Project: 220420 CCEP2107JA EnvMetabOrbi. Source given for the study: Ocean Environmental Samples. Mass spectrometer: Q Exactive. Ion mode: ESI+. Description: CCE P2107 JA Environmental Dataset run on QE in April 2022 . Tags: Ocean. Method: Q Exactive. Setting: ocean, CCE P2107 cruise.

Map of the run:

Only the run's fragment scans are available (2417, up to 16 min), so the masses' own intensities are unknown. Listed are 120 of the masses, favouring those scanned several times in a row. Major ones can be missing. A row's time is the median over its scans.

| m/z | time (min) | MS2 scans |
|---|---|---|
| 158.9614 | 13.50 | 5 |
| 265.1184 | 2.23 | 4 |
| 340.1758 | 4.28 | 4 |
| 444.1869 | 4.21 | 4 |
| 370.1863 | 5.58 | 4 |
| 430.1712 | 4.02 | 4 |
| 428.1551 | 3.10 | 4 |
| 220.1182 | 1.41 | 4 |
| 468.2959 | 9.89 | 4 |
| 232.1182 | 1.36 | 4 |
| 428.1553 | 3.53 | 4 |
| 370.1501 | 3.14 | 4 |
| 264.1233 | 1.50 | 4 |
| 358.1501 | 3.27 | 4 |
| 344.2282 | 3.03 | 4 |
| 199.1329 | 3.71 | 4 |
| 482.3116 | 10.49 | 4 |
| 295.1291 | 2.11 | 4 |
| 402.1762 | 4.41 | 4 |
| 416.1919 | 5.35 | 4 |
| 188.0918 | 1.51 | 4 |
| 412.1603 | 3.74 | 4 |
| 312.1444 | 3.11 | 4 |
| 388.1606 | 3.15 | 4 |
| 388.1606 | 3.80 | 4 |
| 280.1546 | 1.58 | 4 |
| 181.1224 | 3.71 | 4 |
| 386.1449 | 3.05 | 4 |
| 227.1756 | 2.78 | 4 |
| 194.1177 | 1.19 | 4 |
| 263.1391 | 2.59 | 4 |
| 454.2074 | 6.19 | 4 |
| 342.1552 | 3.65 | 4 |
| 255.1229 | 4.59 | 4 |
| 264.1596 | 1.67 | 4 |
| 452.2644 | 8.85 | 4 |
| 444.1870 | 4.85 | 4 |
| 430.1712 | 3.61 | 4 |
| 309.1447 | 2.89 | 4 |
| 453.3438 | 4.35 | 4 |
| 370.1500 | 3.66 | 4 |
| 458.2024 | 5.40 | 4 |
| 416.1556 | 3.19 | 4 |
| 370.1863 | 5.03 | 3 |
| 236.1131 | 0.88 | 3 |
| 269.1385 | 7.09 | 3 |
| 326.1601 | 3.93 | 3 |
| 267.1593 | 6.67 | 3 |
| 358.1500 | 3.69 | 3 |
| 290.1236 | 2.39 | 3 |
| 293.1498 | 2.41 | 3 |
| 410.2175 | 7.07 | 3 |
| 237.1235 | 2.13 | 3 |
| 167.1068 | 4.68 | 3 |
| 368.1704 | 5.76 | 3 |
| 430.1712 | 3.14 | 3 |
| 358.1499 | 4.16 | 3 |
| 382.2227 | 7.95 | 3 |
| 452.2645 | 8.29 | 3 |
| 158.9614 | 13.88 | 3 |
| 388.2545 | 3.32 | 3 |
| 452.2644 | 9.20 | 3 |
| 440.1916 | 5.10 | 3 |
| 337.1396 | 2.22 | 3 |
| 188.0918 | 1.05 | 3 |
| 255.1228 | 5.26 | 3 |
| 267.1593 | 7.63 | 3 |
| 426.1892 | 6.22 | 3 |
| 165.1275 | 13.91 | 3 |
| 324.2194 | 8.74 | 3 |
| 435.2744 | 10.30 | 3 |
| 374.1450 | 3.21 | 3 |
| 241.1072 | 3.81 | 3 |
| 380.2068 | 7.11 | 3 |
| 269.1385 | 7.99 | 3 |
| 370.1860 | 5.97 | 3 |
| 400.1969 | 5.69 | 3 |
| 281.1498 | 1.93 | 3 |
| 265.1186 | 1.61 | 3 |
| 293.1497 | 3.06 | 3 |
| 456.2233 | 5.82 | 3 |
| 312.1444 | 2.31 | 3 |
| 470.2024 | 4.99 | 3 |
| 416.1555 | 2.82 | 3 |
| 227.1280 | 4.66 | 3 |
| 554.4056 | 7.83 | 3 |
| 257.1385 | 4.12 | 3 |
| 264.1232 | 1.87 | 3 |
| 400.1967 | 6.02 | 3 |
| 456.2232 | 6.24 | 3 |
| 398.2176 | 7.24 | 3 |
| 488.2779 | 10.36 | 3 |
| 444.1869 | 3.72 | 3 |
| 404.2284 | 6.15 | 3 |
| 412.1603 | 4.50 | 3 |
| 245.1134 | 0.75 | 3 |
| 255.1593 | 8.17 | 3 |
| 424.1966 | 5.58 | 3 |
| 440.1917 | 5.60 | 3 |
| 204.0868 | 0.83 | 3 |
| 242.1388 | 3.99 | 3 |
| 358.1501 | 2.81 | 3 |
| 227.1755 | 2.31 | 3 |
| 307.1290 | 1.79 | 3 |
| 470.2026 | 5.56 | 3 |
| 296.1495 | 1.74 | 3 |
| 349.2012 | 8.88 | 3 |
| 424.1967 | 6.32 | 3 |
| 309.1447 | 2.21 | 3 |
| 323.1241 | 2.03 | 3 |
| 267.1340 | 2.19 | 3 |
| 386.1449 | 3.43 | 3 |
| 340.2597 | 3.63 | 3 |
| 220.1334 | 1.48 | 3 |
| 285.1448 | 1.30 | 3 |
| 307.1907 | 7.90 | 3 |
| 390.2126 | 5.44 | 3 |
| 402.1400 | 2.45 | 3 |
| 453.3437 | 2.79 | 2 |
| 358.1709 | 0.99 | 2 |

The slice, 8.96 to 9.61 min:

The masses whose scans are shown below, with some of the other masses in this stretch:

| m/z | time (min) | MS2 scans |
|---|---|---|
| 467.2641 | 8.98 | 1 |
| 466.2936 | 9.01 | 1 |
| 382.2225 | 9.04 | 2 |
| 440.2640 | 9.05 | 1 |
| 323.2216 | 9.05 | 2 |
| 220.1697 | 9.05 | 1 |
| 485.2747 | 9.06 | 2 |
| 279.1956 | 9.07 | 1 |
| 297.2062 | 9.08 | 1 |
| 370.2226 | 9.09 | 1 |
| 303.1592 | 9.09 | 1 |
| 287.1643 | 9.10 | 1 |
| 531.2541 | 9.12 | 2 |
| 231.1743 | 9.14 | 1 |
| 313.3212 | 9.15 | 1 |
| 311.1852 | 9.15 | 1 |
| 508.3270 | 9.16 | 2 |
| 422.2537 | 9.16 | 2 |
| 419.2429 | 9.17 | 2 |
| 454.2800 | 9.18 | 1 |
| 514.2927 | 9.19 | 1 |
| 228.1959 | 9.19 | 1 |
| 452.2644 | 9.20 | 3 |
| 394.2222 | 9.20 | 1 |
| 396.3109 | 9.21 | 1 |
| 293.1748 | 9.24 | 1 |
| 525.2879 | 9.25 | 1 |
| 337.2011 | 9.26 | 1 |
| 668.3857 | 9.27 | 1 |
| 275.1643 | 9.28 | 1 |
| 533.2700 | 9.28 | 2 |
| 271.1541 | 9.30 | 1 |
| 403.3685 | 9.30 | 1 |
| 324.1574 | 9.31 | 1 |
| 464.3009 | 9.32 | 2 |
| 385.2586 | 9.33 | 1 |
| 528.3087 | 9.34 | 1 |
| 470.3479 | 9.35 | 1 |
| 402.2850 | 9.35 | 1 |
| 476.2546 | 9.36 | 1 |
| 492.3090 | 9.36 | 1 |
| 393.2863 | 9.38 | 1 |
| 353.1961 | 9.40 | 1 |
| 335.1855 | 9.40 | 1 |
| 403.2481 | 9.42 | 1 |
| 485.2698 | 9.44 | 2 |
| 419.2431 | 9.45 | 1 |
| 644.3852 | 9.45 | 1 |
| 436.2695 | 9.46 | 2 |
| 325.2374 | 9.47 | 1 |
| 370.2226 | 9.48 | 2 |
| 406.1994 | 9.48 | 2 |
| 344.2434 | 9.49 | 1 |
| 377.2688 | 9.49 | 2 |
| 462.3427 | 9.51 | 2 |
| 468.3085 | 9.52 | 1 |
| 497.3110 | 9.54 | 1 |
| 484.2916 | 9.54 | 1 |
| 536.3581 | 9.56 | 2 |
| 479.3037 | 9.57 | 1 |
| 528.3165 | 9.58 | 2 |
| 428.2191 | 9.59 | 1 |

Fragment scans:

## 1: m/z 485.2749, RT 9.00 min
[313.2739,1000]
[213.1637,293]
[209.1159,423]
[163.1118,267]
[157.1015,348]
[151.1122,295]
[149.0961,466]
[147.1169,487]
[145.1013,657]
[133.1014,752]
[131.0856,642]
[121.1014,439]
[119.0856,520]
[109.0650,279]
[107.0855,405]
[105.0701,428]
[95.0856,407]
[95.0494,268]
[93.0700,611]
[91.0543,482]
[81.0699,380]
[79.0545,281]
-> Tentatively the lipid MGMG 16:4 (C25H40O9, [M+H]+). This scan alone may not settle the call.
Peaks:
79.0545 C6H7+
81.0699 C6H9+
91.0543 C7H7+
93.0700 C7H9+
95.0494 C6H7O+
95.0856 C7H11+
105.0701 C8H9+
107.0855 C8H11+
109.0650 C7H9O+
119.0856 C9H11+
147.1169 C11H15+
151.1122 C10H15O+
157.1015 C12H13+
163.1118 C11H15O+
213.1637 C16H21+
313.2739 C19H37O3+

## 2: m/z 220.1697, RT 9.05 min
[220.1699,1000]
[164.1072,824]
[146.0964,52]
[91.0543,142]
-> C14H22NO+; most likely C14H21NO as [M+H]+. No structure assigned.
Peaks:
91.0543 C7H7+
146.0964 C10H12N+ (C4H10O lost)
164.1072 C10H14NO+ (C4H8 lost)
220.1699 precursor

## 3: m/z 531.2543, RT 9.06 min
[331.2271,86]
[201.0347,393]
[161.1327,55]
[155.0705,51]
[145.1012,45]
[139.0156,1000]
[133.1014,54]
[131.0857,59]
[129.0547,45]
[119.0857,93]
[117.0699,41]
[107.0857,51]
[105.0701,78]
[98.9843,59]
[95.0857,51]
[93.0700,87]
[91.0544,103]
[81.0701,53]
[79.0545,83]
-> By mass alone: 161.1327 C12H17+, 155.0705 C8H11O3+, 119.0857 C9H11+, 107.0857 C8H11+, 105.0701 C8H9+, 95.0857 C7H11+, 93.0700 C7H9+, 91.0544 C7H7+, 81.0701 C6H9+, 79.0545 C6H7+. Formula candidates: C26H44O7PS+ 0.10.

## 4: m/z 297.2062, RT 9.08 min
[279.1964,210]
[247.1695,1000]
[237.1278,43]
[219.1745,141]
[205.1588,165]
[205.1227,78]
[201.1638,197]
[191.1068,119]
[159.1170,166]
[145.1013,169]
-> Composition C17H29O4+; not identified further.
Peaks:
159.1170 C12H15+
201.1638 C15H21+
205.1588 C14H21O+ (C3H8O3 lost)
219.1745 C15H23O+ (C2H6O3 lost)
247.1695 C16H23O2+
279.1964 C17H27O3+ (H2O lost)

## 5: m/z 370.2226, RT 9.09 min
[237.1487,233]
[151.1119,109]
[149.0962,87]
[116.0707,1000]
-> Composition C19H32NO6+; not identified further.
Peaks:
151.1119 C10H15O+
237.1487 C14H21O3+

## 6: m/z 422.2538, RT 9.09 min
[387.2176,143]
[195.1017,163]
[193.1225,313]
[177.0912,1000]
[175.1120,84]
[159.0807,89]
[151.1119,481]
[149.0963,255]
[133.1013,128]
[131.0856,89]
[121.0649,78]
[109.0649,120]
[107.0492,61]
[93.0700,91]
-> Composition C23H36NO6+; not identified further.
Peaks:
93.0700 C7H9+
107.0492 C7H7O+
109.0649 C7H9O+
121.0649 C8H9O+
151.1119 C10H15O+
159.0807 C11H11O+
175.1120 C12H15O+
177.0912 C11H13O2+
193.1225 C12H17O2+
195.1017 C11H15O3+
387.2176 C23H31O5+ (H2O + NH3 lost)

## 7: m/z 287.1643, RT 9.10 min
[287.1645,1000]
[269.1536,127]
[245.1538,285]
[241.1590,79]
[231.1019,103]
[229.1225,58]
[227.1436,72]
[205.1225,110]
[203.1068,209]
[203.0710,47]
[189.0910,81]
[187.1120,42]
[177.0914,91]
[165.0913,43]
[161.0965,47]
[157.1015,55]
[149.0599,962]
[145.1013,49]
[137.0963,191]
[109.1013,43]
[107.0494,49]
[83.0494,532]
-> Composition C18H23O3+; not identified further.
Peaks:
83.0494 C5H7O+
107.0494 C7H7O+
109.1013 C8H13+
137.0963 C9H13O+
149.0599 C9H9O2+
157.1015 C12H13+
161.0965 C11H13O+
165.0913 C10H13O2+
177.0914 C11H13O2+
187.1120 C13H15O+
189.0910 C12H13O2+ (C6H10O lost)
203.0710 C12H11O3+ (C6H12 lost)
203.1068 C13H15O2+ (C5H8O lost)
205.1225 C13H17O2+ (C5H6O lost)
227.1436 C16H19O+ (C2H4O2 lost)
229.1225 C15H17O2+ (C3H6O lost)
231.1019 C14H15O3+ (C4H8 lost)
241.1590 C17H21O+ (CH2O2 lost)
245.1538 C16H21O2+ (C2H2O lost)
269.1536 C18H21O2+ (H2O lost)
287.1645 precursor

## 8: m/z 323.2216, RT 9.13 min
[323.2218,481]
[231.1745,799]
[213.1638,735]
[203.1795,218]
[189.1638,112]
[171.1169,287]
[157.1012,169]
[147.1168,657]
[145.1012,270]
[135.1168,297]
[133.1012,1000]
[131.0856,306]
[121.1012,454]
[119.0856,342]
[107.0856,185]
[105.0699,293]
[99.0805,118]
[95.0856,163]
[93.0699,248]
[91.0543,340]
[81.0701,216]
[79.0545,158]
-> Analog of Dihydrotestosterone (CC12CCC3C(CCC4CC(=O)CCC43C)C1CCC2O); mass difference +31.9898, +O2. Ion C19H31O4+, neutral C19H30O4. The formula is firmer than the structure.
Peaks:
79.0545 C6H7+
81.0701 C6H9+
91.0543 C7H7+
93.0699 C7H9+
95.0856 C7H11+
99.0805 C6H11O+
105.0699 C8H9+
107.0856 C8H11+
119.0856 C9H11+
135.1168 C10H15+
147.1168 C11H15+
157.1012 C12H13+
171.1169 C13H15+
189.1638 C14H21+
203.1795 C15H23+
213.1638 C16H21+
323.2218 precursor

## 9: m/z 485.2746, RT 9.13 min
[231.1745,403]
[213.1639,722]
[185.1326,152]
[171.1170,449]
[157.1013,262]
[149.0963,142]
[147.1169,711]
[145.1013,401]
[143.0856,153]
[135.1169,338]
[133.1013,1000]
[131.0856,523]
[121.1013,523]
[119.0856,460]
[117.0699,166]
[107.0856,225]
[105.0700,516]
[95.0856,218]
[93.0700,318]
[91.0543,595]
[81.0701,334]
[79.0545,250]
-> Tentatively the lipid MGMG 16:4 (C25H40O9, [M+H]+).
Peaks:
79.0545 C6H7+
81.0701 C6H9+
91.0543 C7H7+
93.0700 C7H9+
95.0856 C7H11+
105.0700 C8H9+
107.0856 C8H11+
117.0699 C9H9+
119.0856 C9H11+
135.1169 C10H15+
143.0856 C11H11+
147.1169 C11H15+
157.1013 C12H13+
171.1170 C13H15+
185.1326 C14H17+
213.1639 C16H21+
231.1745 C16H23O+

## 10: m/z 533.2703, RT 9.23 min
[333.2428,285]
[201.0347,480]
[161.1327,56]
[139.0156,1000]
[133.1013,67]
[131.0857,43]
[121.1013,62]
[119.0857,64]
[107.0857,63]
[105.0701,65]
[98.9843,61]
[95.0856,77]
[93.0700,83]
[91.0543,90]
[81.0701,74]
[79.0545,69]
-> By mass alone: 161.1327 C12H17+, 119.0857 C9H11+, 107.0857 C8H11+, 105.0701 C8H9+, 95.0856 C7H11+, 93.0700 C7H9+, 91.0543 C7H7+, 81.0701 C6H9+, 79.0545 C6H7+. Formula candidates: C26H46O7PS+ 0.10.

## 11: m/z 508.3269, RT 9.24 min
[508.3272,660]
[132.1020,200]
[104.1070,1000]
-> [M+H]+ of C28H45NO7; probably CCC=CCC=CCC=CCC=CCC=CCC(=O)OCC(O)COC(OCC[N+](C)(C)C)C(=O)[O-] or a near isomer.
Peaks:
104.1070 C5H14NO+
132.1020 C6H14NO2+
508.3272 precursor

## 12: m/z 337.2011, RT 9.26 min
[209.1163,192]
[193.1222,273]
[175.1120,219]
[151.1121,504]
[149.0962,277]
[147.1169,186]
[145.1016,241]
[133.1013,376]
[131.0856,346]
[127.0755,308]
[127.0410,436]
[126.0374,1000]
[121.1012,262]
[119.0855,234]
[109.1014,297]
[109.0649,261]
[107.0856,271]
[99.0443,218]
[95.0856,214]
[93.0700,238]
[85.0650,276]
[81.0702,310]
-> Best ion formula, uncertain: C19H29O5+.
Peaks:
81.0702 C6H9+
85.0650 C5H9O+
93.0700 C7H9+
95.0856 C7H11+
99.0443 C5H7O2+
107.0856 C8H11+
109.0649 C7H9O+
109.1014 C8H13+
119.0855 C9H11+
127.0755 C7H11O2+
147.1169 C11H15+
151.1121 C10H15O+
175.1120 C12H15O+
193.1222 C12H17O2+

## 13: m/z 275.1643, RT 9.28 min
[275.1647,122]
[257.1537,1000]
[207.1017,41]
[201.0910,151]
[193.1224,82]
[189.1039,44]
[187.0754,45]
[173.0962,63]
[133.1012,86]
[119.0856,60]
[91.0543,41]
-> Composition C17H23O3+; not identified further.
Peaks:
91.0543 C7H7+
119.0856 C9H11+
173.0962 C12H13O+
187.0754 C12H11O2+ (C5H12O lost)
193.1224 C12H17O2+ (C5H6O lost)
201.0910 C13H13O2+ (C4H10O lost)
207.1017 C12H15O3+ (C5H8 lost)
257.1537 C17H21O2+ (H2O lost)
275.1647 precursor

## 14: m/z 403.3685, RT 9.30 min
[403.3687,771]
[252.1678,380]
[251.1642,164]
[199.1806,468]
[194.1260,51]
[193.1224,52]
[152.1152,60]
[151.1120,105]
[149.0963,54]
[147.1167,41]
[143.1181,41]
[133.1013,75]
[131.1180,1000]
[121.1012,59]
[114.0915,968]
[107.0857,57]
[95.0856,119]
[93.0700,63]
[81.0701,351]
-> C26H47N2O+; most likely C26H46N2O as [M+H]+. No structure assigned. Likely class: Prenol lipids.
Ranked candidates for C26H46N2O [M+H]+:
CC(=O)NCCCCN(CC=C(C)C)CC=C(C)CCC=C(C)CCC=C(C)C (in silico) 0.16
none of these 0.84
Peaks:
81.0701 C6H9+
93.0700 C7H9+
95.0856 C7H11+
107.0857 C8H11+
114.0915 C6H12NO+
131.1180 C6H15N2O+
143.1181 C7H15N2O+
147.1167 C11H15+
151.1120 C10H15O+
199.1806 C11H23N2O+
403.3687 precursor

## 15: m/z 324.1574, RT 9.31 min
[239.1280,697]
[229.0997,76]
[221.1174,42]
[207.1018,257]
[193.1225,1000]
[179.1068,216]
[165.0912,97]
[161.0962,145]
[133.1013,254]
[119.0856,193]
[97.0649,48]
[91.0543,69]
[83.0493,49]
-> Composition C14H27ClNO5+; not identified further.
Peaks:
83.0493 C5H7O+
91.0543 C7H7+
97.0649 C6H9O+
119.0856 C9H11+
161.0962 C11H13O+
165.0912 C10H13O2+
179.1068 C11H15O2+
193.1225 C12H17O2+
229.0997 C12H18ClO2+

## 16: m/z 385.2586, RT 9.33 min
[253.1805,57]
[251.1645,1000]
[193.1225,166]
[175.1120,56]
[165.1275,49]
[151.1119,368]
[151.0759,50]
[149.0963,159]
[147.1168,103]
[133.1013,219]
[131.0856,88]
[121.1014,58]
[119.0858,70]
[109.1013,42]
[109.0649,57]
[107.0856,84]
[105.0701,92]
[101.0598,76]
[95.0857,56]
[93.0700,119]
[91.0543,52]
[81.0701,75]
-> Best ion formula, uncertain: C21H37O6+.
Peaks:
81.0701 C6H9+
91.0543 C7H7+
93.0700 C7H9+
95.0857 C7H11+
101.0598 C5H9O2+
105.0701 C8H9+
107.0856 C8H11+
109.0649 C7H9O+
109.1013 C8H13+
119.0858 C9H11+
147.1168 C11H15+
151.0759 C9H11O2+
151.1119 C10H15O+
165.1275 C11H17O+
175.1120 C12H15O+
193.1225 C12H17O2+
251.1645 C15H23O3+
253.1805 C15H25O3+

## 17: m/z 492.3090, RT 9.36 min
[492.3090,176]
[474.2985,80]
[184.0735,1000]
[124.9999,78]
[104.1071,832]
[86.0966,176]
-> Lipid: LPC 16:2 (C24H46NO7P, [M+H]+). The chain is known only by its carbons and double bonds.
Peaks:
86.0966 C5H12N+
104.1071 C5H14NO+
124.9999 C2H6O4P+
184.0735 C5H15NO4P+
474.2985 C24H45NO6P+ (H2O lost)
492.3090 precursor

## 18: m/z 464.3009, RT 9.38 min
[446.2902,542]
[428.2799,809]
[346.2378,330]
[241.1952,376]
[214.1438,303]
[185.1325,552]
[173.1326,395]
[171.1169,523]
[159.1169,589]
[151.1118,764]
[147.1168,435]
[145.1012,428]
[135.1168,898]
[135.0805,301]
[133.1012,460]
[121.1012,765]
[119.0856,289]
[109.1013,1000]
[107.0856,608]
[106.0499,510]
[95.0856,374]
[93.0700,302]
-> Composition C26H42NO6+; not identified further.
Peaks:
93.0700 C7H9+
95.0856 C7H11+
106.0499 C3H8NO3+
107.0856 C8H11+
109.1013 C8H13+
119.0856 C9H11+
135.0805 C9H11O+
135.1168 C10H15+
147.1168 C11H15+
151.1118 C10H15O+
159.1169 C12H15+
171.1169 C13H15+
173.1326 C13H17+
185.1325 C14H17+
214.1438 C11H20NO3+
241.1952 C18H25+
346.2378 C21H32NO3+
428.2799 C26H38NO4+ (2 H2O lost)
446.2902 C26H40NO5+ (H2O lost)

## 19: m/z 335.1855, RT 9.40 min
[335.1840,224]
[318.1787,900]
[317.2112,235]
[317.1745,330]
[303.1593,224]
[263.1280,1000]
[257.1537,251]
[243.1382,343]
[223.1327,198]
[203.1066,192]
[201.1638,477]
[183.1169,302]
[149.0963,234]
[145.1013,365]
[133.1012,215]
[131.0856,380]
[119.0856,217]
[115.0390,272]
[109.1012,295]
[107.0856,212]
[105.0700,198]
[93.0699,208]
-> Composition C19H27O5+; not identified further.
Peaks:
93.0699 C7H9+
105.0700 C8H9+
107.0856 C8H11+
109.1012 C8H13+
115.0390 C5H7O3+
119.0856 C9H11+
183.1169 C14H15+
201.1638 C15H21+
203.1066 C13H15O2+
223.1327 C13H19O3+
243.1382 C16H19O2+ (C3H8O3 lost)
257.1537 C17H21O2+ (C2H6O3 lost)
263.1280 C15H19O4+ (C4H8O lost)
303.1593 C18H23O4+ (CH4O lost)
317.1745 C19H25O4+ (H2O lost)
335.1840 precursor

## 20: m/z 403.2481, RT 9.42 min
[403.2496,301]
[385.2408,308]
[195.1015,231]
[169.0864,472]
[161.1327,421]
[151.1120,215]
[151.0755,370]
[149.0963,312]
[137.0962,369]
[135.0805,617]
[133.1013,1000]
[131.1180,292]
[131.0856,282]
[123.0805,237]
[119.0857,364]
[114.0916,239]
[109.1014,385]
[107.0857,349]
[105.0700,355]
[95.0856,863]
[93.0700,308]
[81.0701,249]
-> Composition C24H35O5+; not identified further.
Peaks:
81.0701 C6H9+
93.0700 C7H9+
95.0856 C7H11+
105.0700 C8H9+
107.0857 C8H11+
109.1014 C8H13+
119.0857 C9H11+
123.0805 C8H11O+
135.0805 C9H11O+
137.0962 C9H13O+
151.0755 C9H11O2+
151.1120 C10H15O+
161.1327 C12H17+
169.0864 C9H13O3+
195.1015 C11H15O3+
403.2496 precursor

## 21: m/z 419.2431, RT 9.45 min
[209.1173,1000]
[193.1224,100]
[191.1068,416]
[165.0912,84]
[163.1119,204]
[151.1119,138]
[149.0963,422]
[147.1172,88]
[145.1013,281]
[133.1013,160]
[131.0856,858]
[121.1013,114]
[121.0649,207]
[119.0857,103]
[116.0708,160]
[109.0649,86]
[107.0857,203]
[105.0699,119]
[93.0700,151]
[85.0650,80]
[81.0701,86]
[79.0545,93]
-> C24H35O6+; most likely C24H34O6 as [M+H]+. No structure assigned.
Peaks:
79.0545 C6H7+
81.0701 C6H9+
85.0650 C5H9O+
93.0700 C7H9+
105.0699 C8H9+
107.0857 C8H11+
109.0649 C7H9O+
119.0857 C9H11+
121.0649 C8H9O+
147.1172 C11H15+
151.1119 C10H15O+
163.1119 C11H15O+
165.0912 C10H13O2+
191.1068 C12H15O2+
193.1224 C12H17O2+
209.1173 C12H17O3+

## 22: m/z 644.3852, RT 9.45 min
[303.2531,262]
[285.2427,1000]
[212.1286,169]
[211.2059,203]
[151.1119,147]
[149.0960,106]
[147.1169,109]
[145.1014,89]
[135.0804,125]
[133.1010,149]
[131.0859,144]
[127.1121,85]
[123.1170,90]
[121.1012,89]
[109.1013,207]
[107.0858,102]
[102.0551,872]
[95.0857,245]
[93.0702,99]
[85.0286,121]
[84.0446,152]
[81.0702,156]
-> Composition C29H58NO14+; not identified further. Likely class: Glycerolipids.
Peaks:
81.0702 C6H9+
85.0286 C4H5O2+
93.0702 C7H9+
95.0857 C7H11+
107.0858 C8H11+
109.1013 C8H13+
123.1170 C9H15+
127.1121 C8H15O+
135.0804 C9H11O+
147.1169 C11H15+
151.1119 C10H15O+
211.2059 C14H27O+
212.1286 C11H18NO3+
285.2427 C17H33O3+
303.2531 C17H35O4+

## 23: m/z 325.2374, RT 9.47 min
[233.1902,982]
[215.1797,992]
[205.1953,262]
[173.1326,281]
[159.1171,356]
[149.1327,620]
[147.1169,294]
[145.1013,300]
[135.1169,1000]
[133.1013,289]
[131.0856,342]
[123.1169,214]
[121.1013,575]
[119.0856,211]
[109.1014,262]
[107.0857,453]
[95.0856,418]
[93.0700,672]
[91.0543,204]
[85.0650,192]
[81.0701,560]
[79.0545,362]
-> Composition C19H33O4+; not identified further.
Peaks:
79.0545 C6H7+
81.0701 C6H9+
85.0650 C5H9O+
91.0543 C7H7+
93.0700 C7H9+
95.0856 C7H11+
107.0857 C8H11+
109.1014 C8H13+
119.0856 C9H11+
123.1169 C9H15+
135.1169 C10H15+
147.1169 C11H15+
149.1327 C11H17+
159.1171 C12H15+
173.1326 C13H17+
205.1953 C15H25+
215.1797 C16H23+
233.1902 C16H25O+ (C3H8O3 lost)

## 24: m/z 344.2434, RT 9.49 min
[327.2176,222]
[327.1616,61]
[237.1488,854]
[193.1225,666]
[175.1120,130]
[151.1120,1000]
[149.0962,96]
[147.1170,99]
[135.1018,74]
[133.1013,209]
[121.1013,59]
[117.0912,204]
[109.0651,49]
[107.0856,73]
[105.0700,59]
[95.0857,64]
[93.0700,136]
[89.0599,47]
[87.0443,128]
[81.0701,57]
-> C18H34NO5+; most likely C18H30O5 as [M+NH4]+. No structure assigned.
Ranked candidates for C18H30O5 [M+NH4]+:
CCC=CCC1C(=O)CCC1CC(=O)OCCOCCOCC (in silico) 0.16
none of these 0.84
Peaks:
81.0701 C6H9+
87.0443 C4H7O2+
93.0700 C7H9+
95.0857 C7H11+
105.0700 C8H9+
107.0856 C8H11+
109.0651 C7H9O+
117.0912 C6H13O2+
135.1018 C6H15O3+
147.1170 C11H15+
151.1120 C10H15O+
175.1120 C12H15O+
327.2176 C18H31O5+ (NH3 lost)

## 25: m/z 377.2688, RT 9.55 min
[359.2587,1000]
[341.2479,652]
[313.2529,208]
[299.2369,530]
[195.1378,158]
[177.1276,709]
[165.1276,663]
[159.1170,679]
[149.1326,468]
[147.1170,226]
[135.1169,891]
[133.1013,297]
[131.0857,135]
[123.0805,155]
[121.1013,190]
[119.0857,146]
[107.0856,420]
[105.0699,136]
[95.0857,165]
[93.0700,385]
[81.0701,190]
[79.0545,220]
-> Composition C23H37O4+; not identified further.
Peaks:
79.0545 C6H7+
81.0701 C6H9+
93.0700 C7H9+
95.0857 C7H11+
105.0699 C8H9+
107.0856 C8H11+
119.0857 C9H11+
123.0805 C8H11O+
135.1169 C10H15+
147.1170 C11H15+
149.1326 C11H17+
159.1170 C12H15+
165.1276 C11H17O+
177.1276 C12H17O+
195.1378 C12H19O2+
299.2369 C21H31O+ (C2H6O3 lost)
313.2529 C22H33O+ (CH2O2 + H2O lost)
341.2479 C23H33O2+ (2 H2O lost)
359.2587 C23H35O3+ (H2O lost)

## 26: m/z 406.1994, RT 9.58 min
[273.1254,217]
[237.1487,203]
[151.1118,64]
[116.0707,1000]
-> By mass alone: 151.1118 C10H15O+, 116.0707 C5H10NO2+. Formula candidates: C18H33NO7P+ 0.30.

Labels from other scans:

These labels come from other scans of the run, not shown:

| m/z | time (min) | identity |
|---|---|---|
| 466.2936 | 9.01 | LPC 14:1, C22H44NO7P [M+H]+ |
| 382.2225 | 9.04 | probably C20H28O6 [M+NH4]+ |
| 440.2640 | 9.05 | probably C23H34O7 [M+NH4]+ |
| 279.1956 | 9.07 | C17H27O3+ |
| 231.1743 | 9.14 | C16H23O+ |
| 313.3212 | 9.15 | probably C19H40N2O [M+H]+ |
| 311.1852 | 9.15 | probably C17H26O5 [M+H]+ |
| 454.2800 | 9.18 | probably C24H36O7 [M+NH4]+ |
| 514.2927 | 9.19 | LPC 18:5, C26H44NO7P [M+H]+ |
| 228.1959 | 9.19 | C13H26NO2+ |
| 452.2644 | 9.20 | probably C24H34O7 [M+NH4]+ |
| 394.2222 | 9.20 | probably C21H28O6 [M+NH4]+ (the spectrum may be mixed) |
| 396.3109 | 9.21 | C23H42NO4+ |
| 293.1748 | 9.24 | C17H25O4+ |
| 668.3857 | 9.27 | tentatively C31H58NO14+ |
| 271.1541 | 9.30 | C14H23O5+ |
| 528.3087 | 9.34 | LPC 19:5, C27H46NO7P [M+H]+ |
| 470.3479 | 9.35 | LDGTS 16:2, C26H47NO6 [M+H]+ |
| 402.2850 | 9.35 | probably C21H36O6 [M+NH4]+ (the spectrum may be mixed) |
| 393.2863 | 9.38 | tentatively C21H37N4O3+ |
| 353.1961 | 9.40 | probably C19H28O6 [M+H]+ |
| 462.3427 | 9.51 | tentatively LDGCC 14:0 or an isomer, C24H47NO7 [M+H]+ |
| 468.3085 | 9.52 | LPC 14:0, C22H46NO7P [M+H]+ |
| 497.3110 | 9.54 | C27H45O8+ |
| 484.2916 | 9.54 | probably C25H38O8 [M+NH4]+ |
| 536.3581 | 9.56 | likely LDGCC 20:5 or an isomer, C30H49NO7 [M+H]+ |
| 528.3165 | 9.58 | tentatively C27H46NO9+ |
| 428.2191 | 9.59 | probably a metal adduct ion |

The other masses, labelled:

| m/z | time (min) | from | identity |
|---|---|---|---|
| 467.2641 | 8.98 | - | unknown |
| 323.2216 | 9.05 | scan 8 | C19H31O4+ |
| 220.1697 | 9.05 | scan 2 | probably C14H21NO [M+H]+ |
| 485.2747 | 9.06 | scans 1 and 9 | tentatively MGMG 16:4, C25H40O9 [M+H]+ |
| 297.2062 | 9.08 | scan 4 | C17H29O4+ |
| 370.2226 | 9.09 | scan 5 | C19H32NO6+ |
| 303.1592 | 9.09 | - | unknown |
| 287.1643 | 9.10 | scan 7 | C18H23O3+ |
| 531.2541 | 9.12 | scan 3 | unknown |
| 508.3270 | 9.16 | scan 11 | likely CCC=CCC=CCC=CCC=CCC=CCC(=O)OCC(O)COC(OCC[N+](C)(C)C)C(=O)[O-] or an isomer, C28H45NO7 [M+H]+ |
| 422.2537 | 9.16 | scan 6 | C23H36NO6+ |
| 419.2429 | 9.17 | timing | probably [M+H-H2O]+ of the molecule that gives 454.2800 (C24H36O7) |
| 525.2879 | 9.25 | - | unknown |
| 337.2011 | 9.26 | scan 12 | tentatively C19H29O5+ |
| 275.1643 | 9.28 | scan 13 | C17H23O3+ |
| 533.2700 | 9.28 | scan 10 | unknown |
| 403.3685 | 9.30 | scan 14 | probably C26H46N2O [M+H]+ |
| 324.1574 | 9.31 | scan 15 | C14H27ClNO5+ |
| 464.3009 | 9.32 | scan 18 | C26H42NO6+ |
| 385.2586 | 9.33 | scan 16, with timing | probably [M+H]+ of the molecule that gives 402.2850 (C21H36O6) |
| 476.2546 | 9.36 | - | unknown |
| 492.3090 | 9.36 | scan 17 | LPC 16:2, C24H46NO7P [M+H]+ |
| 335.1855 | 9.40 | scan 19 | C19H27O5+ |
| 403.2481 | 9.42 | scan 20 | C24H35O5+ |
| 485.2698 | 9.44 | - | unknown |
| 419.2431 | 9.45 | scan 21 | probably C24H34O6 [M+H]+ |
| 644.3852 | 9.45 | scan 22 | C29H58NO14+ |
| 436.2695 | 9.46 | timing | probably [M+NH4]+ of the molecule that gives 419.2431 (C24H34O6) |
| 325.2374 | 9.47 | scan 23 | C19H33O4+ |
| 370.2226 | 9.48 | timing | probably [M+NH4]+ of the molecule that gives 353.1961 (C19H28O6) |
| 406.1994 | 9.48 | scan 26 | unknown |
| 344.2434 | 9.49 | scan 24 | probably C18H30O5 [M+NH4]+ |
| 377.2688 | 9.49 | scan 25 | C23H37O4+ |
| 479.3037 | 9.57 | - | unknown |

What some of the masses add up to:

- At 9.18 min, 2 masses probably come from one molecule, C24H36O7: 454.2800 [M+NH4]+ and 419.2429 [M+H-H2O]+.
- At 9.35 min, 2 masses probably come from one molecule, C21H36O6: 402.2850 [M+NH4]+ and 385.2586 [M+H]+.
- At 9.40 min, 2 masses probably come from one molecule, C19H28O6: 353.1961 [M+H]+ and 370.2226 [M+NH4]+.
- At 9.45 min, 2 masses probably come from one molecule, C24H34O6: 419.2431 [M+H]+ and 436.2695 [M+NH4]+.